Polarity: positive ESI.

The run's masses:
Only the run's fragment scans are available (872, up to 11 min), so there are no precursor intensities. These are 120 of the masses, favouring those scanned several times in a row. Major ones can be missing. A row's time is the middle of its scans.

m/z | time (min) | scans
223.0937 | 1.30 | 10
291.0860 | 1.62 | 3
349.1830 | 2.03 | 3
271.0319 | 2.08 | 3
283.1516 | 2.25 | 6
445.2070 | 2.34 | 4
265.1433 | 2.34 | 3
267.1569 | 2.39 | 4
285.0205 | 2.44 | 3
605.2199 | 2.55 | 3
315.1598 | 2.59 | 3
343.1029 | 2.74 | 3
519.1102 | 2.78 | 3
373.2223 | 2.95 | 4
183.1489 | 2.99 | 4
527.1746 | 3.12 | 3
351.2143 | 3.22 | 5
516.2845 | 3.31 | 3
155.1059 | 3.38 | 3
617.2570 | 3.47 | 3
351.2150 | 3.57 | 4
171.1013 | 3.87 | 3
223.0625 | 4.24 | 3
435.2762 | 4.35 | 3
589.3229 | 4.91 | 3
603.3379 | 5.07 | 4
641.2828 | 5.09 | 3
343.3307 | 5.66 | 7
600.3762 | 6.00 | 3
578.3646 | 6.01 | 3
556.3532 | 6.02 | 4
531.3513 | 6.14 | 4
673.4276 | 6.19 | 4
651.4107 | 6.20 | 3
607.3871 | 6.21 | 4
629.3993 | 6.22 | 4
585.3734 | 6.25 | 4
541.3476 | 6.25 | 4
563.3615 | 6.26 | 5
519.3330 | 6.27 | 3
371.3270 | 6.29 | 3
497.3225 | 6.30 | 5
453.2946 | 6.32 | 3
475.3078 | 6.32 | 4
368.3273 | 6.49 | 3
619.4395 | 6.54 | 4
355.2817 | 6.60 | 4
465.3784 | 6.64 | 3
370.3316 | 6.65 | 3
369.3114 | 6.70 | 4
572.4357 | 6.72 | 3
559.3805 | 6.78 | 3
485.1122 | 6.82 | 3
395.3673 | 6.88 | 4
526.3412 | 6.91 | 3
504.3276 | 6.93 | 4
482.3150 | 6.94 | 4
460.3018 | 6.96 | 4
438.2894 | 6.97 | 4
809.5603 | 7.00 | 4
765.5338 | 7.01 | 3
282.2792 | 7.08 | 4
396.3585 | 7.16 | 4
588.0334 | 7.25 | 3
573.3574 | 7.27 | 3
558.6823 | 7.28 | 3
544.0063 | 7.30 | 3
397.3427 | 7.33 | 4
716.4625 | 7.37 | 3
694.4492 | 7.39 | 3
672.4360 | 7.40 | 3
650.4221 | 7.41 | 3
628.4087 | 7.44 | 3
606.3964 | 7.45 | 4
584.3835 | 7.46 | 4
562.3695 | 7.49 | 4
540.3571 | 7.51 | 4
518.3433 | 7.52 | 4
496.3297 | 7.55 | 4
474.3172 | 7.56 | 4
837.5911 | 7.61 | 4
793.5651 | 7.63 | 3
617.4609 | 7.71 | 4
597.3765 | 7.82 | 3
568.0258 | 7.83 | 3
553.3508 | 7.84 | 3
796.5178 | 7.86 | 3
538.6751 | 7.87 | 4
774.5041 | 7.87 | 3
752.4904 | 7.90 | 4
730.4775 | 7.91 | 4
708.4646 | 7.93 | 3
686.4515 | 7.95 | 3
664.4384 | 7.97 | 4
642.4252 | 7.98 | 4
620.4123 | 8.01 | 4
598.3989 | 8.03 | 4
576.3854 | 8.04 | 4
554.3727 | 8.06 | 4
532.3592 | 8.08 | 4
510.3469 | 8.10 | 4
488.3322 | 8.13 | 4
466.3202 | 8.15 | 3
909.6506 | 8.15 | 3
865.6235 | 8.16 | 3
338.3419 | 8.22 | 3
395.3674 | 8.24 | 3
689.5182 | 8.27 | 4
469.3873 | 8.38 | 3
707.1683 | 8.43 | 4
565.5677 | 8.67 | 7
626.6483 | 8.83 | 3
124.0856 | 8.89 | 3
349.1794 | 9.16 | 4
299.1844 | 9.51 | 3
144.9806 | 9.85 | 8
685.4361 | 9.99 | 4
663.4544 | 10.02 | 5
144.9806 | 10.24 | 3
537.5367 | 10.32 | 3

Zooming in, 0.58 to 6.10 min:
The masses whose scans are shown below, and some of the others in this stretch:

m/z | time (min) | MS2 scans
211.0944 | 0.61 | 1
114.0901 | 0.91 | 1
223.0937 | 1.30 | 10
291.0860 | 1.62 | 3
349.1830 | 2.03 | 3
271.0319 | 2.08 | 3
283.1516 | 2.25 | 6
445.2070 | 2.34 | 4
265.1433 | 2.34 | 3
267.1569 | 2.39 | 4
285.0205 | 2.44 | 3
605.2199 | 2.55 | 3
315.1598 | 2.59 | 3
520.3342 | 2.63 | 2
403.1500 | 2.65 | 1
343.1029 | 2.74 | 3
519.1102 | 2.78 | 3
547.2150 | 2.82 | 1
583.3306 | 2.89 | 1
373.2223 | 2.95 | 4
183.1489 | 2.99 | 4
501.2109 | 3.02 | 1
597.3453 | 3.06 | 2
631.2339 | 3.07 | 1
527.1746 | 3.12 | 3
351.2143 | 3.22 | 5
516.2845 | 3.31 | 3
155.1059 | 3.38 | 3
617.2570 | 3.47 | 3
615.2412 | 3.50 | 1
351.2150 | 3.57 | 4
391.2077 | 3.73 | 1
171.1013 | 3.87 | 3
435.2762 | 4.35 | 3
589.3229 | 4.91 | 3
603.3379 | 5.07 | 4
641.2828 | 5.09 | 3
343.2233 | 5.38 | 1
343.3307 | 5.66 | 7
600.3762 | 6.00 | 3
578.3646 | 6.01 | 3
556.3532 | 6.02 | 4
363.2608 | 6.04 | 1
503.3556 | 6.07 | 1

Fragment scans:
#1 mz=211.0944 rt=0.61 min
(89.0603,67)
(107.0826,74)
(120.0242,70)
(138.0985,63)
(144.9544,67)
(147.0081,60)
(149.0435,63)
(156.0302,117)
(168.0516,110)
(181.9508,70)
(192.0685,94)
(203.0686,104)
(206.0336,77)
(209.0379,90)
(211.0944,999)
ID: Ion formula probably C9H16NaO4+. This scan alone may not settle the call.

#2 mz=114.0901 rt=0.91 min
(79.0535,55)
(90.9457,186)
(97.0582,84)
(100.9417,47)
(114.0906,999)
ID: Ion formula probably C6H12NO+.

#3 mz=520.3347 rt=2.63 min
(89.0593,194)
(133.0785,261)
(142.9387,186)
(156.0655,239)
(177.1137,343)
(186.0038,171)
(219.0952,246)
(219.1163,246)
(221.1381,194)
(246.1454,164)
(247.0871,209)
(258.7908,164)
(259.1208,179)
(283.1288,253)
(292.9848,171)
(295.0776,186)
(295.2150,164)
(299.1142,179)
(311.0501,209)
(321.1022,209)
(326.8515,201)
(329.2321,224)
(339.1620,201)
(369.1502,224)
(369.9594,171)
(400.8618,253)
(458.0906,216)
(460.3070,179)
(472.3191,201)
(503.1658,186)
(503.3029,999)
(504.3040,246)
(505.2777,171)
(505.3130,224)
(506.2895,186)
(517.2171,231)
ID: Ion formula probably C22H50NO12+. This scan alone may not settle the call.

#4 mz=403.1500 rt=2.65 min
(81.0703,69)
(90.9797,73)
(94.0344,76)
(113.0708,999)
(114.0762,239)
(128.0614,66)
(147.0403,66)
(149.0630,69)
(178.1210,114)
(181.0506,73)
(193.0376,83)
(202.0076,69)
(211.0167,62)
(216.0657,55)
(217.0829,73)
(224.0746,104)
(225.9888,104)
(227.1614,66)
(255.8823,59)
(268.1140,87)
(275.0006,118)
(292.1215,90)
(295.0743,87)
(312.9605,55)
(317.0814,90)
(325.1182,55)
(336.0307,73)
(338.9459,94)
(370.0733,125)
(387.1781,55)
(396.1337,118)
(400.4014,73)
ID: Fragments with one fitting formula: 113.0708 C5H9N2O+, 81.0703 C6H9+.

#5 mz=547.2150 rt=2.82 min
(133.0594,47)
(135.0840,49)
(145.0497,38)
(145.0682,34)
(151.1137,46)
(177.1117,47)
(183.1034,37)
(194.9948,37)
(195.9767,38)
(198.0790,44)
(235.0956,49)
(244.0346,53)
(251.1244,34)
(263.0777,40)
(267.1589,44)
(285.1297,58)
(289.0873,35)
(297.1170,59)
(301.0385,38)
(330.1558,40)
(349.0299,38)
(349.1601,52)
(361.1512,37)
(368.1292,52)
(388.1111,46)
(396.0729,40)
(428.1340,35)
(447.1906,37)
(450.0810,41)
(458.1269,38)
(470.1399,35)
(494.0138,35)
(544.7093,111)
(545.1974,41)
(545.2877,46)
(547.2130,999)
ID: Ion formula probably C26H36NaO11+.

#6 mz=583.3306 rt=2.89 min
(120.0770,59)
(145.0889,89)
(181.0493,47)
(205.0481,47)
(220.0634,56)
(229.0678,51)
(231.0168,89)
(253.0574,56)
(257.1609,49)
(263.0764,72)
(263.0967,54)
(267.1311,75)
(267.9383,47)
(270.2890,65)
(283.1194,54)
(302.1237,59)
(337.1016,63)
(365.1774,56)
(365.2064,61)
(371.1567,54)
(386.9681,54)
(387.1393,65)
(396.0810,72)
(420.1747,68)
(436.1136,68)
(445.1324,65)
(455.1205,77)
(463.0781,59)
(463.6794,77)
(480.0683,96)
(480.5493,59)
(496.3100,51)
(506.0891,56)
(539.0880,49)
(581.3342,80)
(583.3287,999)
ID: Ion formula probably C25H52NaO13+. This ion alone may not settle the call.

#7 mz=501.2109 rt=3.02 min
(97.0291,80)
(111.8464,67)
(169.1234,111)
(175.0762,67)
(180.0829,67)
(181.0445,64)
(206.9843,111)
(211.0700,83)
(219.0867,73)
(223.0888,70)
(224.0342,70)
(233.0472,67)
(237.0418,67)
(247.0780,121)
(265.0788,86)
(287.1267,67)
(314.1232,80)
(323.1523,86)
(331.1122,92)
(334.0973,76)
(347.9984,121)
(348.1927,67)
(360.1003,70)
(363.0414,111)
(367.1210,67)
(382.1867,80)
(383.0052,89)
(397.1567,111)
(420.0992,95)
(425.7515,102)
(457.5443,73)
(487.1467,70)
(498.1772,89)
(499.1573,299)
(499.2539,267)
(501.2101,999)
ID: Ion formula probably C25H34NaO9+. This ion alone may not settle the call.

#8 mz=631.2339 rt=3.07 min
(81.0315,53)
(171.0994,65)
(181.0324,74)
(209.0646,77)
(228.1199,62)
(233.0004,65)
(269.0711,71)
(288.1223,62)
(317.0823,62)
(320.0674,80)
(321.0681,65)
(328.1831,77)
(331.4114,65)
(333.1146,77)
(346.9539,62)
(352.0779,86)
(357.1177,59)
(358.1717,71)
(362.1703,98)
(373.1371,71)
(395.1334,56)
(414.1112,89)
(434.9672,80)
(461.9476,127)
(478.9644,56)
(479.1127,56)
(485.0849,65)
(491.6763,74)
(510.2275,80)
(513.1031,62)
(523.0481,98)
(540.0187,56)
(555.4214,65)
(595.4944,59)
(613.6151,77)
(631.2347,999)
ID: Ion formula probably C30H40NaO13+. This ion alone may not settle the call.

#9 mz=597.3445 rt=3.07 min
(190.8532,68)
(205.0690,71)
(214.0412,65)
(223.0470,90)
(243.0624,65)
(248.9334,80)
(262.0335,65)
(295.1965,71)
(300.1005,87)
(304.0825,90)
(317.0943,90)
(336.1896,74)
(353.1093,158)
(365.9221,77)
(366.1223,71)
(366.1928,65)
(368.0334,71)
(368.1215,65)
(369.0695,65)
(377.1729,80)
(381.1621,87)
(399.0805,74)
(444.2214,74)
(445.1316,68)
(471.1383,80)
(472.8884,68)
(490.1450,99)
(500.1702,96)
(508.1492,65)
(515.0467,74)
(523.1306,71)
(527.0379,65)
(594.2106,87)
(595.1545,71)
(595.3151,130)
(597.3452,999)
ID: Ion formula probably C26H54NaO13+. This ion alone may not settle the call.

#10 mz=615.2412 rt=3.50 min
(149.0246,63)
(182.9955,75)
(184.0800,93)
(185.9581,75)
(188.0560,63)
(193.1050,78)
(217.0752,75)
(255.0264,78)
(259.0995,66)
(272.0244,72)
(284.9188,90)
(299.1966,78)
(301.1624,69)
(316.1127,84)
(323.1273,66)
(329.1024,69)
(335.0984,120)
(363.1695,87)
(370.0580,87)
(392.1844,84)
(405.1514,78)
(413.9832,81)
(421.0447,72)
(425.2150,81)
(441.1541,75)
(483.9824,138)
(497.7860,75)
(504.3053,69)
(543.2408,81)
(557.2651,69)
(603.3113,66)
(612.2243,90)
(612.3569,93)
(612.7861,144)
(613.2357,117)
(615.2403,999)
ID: Ion formula probably C30H40NaO12+.

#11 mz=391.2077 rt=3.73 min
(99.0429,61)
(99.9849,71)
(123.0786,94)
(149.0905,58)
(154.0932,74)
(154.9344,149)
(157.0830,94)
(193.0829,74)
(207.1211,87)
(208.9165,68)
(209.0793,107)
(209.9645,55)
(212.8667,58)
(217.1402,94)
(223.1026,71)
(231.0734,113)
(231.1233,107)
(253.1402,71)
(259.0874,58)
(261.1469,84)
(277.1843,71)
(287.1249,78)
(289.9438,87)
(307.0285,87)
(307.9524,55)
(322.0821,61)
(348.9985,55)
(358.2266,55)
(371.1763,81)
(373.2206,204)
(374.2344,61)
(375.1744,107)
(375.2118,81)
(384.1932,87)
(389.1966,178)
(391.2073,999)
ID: Ion formula probably C20H32NaO6+. This scan alone may not settle the call.

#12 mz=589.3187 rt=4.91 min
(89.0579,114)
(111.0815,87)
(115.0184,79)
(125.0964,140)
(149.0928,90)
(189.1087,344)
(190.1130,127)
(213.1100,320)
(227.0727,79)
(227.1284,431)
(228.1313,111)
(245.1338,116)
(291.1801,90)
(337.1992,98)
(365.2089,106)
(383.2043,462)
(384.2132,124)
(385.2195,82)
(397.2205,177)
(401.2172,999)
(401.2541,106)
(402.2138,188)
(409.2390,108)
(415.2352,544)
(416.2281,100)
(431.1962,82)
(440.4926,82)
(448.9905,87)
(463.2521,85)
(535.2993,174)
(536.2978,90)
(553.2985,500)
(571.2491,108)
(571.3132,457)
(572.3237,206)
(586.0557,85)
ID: Ion formula probably C29H49O12+. This scan alone may not settle the call.

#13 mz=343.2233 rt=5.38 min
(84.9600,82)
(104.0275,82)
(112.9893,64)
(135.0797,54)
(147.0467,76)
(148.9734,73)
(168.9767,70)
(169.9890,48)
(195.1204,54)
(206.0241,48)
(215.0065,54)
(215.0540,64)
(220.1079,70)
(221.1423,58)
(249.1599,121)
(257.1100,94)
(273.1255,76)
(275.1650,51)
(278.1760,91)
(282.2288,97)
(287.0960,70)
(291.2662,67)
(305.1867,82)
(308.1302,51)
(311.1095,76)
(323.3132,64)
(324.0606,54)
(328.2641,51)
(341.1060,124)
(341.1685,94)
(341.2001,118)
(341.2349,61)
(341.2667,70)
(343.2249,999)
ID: Ion formula probably C20H32NaO3+. This ion alone may not settle the call.

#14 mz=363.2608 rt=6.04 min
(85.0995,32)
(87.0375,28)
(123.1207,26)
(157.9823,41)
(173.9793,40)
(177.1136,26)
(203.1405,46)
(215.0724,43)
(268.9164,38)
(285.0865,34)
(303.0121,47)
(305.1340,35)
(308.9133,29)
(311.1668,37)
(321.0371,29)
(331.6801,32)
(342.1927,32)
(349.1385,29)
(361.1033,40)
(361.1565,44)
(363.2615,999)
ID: Ion formula C19H36N2NaO3+; adduct and structure open. This ion alone may not settle the call.

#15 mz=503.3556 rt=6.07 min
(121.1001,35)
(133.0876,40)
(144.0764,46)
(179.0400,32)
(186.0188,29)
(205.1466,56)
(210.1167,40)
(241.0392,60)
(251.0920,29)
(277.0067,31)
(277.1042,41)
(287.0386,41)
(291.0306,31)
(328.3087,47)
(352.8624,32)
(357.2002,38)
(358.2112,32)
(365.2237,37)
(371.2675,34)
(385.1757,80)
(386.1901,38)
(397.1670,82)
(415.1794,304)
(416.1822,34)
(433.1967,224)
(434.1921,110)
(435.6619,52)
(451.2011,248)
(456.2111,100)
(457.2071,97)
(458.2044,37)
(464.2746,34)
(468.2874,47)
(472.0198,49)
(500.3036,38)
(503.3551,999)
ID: Ion formula C25H52NaO8+; adduct and structure open. This ion alone may not settle the call.

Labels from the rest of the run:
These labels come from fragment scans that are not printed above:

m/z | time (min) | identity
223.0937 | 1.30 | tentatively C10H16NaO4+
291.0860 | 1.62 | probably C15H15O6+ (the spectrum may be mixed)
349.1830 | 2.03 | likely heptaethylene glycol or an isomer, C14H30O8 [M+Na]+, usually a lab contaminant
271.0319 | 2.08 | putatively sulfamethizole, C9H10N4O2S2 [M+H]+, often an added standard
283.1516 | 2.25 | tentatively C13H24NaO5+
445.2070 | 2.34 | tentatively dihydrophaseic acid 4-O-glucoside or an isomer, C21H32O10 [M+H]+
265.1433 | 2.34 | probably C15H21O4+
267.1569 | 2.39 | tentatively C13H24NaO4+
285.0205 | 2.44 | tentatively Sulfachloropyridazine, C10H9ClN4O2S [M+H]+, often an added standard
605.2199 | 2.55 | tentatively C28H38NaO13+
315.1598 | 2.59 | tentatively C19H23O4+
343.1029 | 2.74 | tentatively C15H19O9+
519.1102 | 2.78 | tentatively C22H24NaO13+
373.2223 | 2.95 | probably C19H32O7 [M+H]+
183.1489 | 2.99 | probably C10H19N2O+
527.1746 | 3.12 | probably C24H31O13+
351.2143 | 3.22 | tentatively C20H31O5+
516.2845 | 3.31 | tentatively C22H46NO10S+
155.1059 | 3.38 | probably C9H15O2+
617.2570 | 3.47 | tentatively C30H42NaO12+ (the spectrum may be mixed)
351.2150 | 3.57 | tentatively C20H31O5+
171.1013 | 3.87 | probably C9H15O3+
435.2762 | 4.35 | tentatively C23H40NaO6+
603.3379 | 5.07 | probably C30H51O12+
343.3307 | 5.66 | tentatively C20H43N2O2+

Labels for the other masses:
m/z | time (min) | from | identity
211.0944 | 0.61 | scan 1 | tentatively C9H16NaO4+
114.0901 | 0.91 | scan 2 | tentatively C6H12NO+
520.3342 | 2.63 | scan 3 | tentatively C22H50NO12+
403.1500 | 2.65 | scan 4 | unlabelled
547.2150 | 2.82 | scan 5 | tentatively C26H36NaO11+
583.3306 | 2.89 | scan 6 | tentatively C25H52NaO13+
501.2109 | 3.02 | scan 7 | tentatively C25H34NaO9+
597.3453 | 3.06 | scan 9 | tentatively C26H54NaO13+
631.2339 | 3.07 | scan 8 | tentatively C30H40NaO13+
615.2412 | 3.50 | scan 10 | tentatively C30H40NaO12+
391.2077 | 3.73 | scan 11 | tentatively C20H32NaO6+
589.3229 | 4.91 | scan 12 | tentatively C29H49O12+
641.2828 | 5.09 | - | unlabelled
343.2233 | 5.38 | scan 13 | tentatively C20H32NaO3+
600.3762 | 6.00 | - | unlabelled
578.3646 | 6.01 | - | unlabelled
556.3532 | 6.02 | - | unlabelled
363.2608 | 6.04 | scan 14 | probably C19H36N2NaO3+
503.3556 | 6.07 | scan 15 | probably C25H52NaO8+